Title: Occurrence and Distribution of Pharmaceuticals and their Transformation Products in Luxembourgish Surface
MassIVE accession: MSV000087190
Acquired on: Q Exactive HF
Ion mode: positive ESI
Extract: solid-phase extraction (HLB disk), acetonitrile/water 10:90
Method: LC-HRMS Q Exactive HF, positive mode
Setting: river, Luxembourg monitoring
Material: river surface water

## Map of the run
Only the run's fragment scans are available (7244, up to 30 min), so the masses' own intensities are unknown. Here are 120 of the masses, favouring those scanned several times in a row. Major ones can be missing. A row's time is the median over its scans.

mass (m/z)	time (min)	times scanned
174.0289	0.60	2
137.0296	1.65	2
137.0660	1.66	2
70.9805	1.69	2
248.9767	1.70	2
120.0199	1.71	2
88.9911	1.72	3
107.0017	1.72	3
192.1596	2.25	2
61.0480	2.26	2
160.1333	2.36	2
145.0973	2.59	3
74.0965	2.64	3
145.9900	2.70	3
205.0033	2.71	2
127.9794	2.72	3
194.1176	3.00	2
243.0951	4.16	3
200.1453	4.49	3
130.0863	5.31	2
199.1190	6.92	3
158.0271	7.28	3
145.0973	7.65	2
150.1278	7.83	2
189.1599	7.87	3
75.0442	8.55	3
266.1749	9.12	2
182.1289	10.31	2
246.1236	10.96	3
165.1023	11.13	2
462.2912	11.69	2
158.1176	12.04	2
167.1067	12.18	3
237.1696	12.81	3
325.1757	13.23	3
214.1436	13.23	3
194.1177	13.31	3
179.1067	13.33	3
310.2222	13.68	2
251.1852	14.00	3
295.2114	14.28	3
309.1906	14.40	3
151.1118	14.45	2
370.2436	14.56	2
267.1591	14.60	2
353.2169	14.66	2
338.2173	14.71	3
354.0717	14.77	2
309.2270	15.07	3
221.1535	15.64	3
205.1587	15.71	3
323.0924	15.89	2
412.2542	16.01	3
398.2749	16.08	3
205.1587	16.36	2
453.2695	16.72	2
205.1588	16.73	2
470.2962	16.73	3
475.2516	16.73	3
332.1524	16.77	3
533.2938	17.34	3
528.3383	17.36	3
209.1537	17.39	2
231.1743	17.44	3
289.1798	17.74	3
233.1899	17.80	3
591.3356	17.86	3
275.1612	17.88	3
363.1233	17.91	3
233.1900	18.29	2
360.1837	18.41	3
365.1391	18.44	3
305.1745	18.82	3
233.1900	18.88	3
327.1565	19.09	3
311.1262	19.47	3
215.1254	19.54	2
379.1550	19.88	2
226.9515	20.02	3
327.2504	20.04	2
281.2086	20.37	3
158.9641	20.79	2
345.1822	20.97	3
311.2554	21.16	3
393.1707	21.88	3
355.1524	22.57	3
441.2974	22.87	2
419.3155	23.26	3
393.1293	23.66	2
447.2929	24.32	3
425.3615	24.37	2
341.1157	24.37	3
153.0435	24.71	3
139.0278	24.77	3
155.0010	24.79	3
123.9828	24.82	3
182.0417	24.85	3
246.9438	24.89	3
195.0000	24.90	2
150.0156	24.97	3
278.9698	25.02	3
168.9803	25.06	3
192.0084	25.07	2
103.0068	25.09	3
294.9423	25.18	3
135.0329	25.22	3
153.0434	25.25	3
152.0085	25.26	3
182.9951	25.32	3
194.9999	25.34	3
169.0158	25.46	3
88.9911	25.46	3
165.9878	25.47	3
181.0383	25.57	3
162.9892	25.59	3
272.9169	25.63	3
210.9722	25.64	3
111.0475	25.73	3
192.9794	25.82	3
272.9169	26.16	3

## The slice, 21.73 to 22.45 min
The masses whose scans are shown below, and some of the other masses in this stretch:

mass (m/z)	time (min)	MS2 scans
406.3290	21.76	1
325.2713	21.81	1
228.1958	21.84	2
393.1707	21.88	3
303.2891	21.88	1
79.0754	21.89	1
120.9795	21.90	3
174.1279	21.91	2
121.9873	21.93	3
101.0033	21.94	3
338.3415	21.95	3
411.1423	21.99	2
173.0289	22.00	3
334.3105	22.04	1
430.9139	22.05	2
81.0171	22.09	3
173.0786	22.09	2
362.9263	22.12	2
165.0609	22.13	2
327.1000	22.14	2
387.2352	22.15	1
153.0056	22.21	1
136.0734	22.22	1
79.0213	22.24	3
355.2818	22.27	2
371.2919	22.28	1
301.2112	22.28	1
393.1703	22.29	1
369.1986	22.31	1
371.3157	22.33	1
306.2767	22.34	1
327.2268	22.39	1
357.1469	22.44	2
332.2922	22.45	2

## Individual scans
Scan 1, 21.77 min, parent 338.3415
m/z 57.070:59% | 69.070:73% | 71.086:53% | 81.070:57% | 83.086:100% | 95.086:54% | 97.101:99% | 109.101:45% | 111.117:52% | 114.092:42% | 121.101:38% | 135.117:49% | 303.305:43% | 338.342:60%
C22H44NO+; most likely C22H43NO as [M+H]+. No structure assigned. (p = 0.95).
Annotated peaks:
  57.070 C4H9+
  69.070 C5H9+
  71.086 C5H11+
  81.070 C6H9+
  83.086 C6H11+
  95.086 C7H11+
  97.101 C7H13+
  109.101 C8H13+
  111.117 C8H15+
  114.092 C6H12NO+
  121.101 C9H13+
  135.117 C10H15+
  303.305 C22H39+ (loss of H2O + NH3)
  338.342 C22H44NO+ (precursor)

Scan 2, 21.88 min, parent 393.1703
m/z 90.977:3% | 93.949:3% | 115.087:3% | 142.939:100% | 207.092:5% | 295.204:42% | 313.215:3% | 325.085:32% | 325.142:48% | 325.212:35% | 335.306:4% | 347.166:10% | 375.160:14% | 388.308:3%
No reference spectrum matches. Formula: undetermined. Precursor loses H2O to 375.160, CH2O2 to 347.166.

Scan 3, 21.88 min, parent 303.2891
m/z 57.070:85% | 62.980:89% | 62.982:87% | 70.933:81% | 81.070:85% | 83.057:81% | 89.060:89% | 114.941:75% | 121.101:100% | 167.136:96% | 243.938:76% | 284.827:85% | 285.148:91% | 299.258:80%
Tentative composition C18H39O3+. A better scan would help confirm this.

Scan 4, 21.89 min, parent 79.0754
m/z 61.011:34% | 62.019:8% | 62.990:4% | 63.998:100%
Tentative composition C3H11O2+. Another ion of the same compound would help confirm this.

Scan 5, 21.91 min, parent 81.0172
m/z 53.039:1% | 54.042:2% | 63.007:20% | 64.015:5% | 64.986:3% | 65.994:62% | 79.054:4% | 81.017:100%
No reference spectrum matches. Formula: undetermined. Precursor loses H2O to 63.007.

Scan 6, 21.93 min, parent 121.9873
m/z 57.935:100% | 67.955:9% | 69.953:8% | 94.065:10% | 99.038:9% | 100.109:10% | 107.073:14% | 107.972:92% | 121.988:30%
Reads as inorganic or metal-containing ion. (p = 0.80)

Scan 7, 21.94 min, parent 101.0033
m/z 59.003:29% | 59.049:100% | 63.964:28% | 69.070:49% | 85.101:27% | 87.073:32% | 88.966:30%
The ion is C2H6NaOS+. Another ion of the same compound would help confirm this.

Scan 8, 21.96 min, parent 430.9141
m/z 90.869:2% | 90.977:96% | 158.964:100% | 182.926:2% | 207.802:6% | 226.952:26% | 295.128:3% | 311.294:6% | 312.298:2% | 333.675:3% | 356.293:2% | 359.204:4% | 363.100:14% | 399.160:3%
Reads as salt cluster ion. (p = 0.84)

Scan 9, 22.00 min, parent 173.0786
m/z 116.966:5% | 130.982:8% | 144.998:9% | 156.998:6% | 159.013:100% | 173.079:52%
Tentative composition C6H14NaO4+. Another ion of the same compound would help confirm this. Some main peaks are unassigned, so the spectrum may be mixed.

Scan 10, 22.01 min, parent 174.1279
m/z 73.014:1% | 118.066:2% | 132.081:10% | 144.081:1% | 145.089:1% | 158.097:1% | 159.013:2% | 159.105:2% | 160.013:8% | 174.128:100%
Tentatively 2,2,4-Trimethyl-1,2-dihydroquinoline, CC1=CC(C)(C)Nc2ccccc21 (C12H15N, [M+H]+). (p = 0.68).
Candidates for C12H15N [M+H]+, with the chance of each:
  2,2,4-Trimethyl-1,2-dihydroquinoline, CC1=CC(C)(C)Nc2ccccc21, p=0.68
  not listed, p=0.32
Annotated peaks:
  118.066 C8H8N+ (loss of C4H8)
  132.081 C9H10N+ (loss of C3H6)
  144.081 C10H10N+ (loss of C2H6)
  145.089 C10H11N+•
  158.097 C11H12N+ (loss of CH4)
  159.105 C11H13N+•
  174.128 C12H16N+ (precursor)

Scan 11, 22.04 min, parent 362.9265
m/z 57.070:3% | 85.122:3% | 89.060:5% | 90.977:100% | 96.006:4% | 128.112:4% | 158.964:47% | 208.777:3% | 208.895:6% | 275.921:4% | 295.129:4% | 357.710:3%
Reads as salt cluster ion. (p = 0.94)

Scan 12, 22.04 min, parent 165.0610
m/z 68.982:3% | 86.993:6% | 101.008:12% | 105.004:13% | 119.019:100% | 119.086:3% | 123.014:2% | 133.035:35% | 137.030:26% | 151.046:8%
Likely magnesium adduct ion: MgC4H13O5+. (p = 0.94)

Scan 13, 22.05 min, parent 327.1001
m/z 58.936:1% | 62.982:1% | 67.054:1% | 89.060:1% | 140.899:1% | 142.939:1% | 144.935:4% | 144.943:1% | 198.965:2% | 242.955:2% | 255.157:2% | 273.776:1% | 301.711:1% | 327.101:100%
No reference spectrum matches. Formula: undetermined. By mass alone: 89.060 C4H9O2+, 67.054 C5H7+. Commonly read as 89.060 (polyethylene glycol unit), though other structures fit.

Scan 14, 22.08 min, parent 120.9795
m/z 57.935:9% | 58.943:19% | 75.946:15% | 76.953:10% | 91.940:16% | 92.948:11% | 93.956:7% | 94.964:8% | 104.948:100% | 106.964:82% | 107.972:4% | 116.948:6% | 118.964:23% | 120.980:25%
Reads as inorganic or metal-containing ion. (p = 0.80)

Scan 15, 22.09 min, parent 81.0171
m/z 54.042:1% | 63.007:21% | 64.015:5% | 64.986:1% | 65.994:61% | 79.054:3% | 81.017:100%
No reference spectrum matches. Formula: undetermined. Precursor loses H2O to 63.007.

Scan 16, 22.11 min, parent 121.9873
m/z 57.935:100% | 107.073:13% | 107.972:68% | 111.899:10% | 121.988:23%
Reads as inorganic or metal-containing ion. (p = 0.80)

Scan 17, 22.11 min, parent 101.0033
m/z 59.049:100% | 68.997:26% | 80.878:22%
The ion is C2H6NaOS+. Another ion of the same compound would help confirm this.

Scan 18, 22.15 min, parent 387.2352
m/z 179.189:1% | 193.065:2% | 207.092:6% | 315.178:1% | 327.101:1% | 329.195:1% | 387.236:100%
Tentative composition C18H36NaO7+.

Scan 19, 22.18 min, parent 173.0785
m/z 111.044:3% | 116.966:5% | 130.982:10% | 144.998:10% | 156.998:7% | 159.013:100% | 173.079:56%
Tentative composition C6H14NaO4+. Another ion of the same compound would help confirm this. Some main peaks are unassigned, so the spectrum may be mixed.

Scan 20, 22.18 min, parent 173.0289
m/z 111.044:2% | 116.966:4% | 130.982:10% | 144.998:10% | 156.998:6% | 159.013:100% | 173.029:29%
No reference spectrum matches. Formula: undetermined. Precursor loses C2H4 to 144.998, C3H6 to 130.982.

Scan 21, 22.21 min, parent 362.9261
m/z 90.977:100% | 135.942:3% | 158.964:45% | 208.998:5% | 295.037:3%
Reads as salt cluster ion. (p = 0.65)

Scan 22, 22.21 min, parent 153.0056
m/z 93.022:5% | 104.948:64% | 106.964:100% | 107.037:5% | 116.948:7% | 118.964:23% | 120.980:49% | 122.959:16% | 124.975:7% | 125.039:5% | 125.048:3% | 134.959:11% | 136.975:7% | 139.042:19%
Reads as inorganic or metal-containing ion. (p = 0.80)

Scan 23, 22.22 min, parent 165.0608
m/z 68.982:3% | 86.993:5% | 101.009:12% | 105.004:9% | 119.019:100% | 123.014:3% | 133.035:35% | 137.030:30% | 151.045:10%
Likely magnesium adduct ion: MgC4H13O5+. (p = 0.94)

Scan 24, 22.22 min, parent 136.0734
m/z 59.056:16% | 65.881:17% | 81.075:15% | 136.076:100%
Tentative composition C6H11NNaO+.

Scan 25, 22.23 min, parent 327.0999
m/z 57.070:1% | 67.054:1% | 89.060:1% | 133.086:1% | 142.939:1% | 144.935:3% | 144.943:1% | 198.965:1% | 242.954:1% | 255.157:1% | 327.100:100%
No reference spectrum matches. Formula: undetermined. By mass alone: 133.086 C6H13O3+, 89.060 C4H9O2+, 67.054 C5H7+, 57.070 C4H9+. Commonly read as 133.086 (polyethylene glycol unit), 89.060 (polyethylene glycol unit), though other structures fit.

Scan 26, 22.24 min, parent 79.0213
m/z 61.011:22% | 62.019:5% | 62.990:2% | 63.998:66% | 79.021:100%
Dimethyl sulfoxide, C[S+](C)[O-]; C2H6OS, [M+H]+. No standard was run. (p = 0.90).
Candidates for C2H6OS [M+H]+, with the chance of each:
  Dimethyl sulfoxide, C[S+](C)[O-], p=0.90
  not listed, p=0.10
Annotated peaks:
  61.011 C2H5S+ (loss of H2O)
  79.021 C2H7OS+ (precursor)

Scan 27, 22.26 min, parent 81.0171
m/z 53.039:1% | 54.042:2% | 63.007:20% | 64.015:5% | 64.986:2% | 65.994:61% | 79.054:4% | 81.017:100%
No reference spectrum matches. Formula: undetermined. Precursor loses H2O to 63.007.

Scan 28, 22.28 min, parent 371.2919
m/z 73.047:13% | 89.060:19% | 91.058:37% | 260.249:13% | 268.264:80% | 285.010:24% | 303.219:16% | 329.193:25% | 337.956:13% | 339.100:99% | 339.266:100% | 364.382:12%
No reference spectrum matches. Formula: undetermined. Precursor loses CH4O to 339.266. By mass alone: 89.060 C4H9O2+. Commonly read as 89.060 (polyethylene glycol unit), though other structures fit.

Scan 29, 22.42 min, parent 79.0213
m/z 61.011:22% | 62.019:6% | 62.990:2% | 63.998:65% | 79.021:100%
Dimethyl sulfoxide, C[S+](C)[O-]; C2H6OS, [M+H]+. No standard was run. (p = 0.90).
Candidates for C2H6OS [M+H]+, with the chance of each:
  Dimethyl sulfoxide, C[S+](C)[O-], p=0.90
  not listed, p=0.10
Annotated peaks:
  61.011 C2H5S+ (loss of H2O)
  79.021 C2H7OS+ (precursor)

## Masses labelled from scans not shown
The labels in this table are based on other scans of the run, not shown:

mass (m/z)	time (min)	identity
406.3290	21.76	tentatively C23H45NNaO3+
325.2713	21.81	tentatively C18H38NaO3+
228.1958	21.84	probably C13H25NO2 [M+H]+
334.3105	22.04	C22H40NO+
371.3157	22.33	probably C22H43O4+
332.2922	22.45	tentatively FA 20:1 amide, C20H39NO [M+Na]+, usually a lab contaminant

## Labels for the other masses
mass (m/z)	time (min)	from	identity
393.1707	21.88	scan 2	unknown
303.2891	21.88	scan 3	tentatively C18H39O3+
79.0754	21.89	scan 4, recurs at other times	tentatively C3H11O2+ (perhaps background, or a peak's tail)
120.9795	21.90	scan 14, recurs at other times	probably an inorganic or metal-containing ion (perhaps background, or a peak's tail)
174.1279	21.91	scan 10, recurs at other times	tentatively 2,2,4-Trimethyl-1,2-dihydroquinoline, C12H15N [M+H]+, usually a lab contaminant (perhaps background, or a peak's tail)
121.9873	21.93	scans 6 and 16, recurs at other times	probably an inorganic or metal-containing ion (perhaps background, or a peak's tail)
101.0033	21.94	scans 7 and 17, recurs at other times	probably C2H6NaOS+ (perhaps background, or a peak's tail)
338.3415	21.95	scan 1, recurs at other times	probably C22H43NO [M+H]+ (perhaps background, or a peak's tail)
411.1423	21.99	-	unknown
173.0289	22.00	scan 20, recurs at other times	unknown (perhaps background, or a peak's tail)
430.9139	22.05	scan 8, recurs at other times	probably a salt cluster ion (perhaps background, or a peak's tail)
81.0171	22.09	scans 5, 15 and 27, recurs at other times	unknown (perhaps background, or a peak's tail)
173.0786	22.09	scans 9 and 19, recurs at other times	tentatively C6H14NaO4+ (the spectrum may be mixed) (perhaps background, or a peak's tail)
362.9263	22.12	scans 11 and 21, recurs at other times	probably a salt cluster ion (perhaps background, or a peak's tail)
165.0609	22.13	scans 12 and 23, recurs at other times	probably a magnesium adduct ion (perhaps background, or a peak's tail)
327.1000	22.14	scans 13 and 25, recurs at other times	unknown (perhaps background, or a peak's tail)
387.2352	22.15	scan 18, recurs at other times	tentatively C18H36NaO7+ (perhaps background, or a peak's tail)
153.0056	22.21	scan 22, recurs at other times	probably an inorganic or metal-containing ion (perhaps background, or a peak's tail)
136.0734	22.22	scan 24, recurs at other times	tentatively C6H11NNaO+ (perhaps background, or a peak's tail)
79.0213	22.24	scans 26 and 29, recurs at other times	Dimethyl sulfoxide, C2H6OS [M+H]+, usually a lab contaminant (perhaps background, or a peak's tail)
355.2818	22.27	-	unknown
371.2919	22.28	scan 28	unknown
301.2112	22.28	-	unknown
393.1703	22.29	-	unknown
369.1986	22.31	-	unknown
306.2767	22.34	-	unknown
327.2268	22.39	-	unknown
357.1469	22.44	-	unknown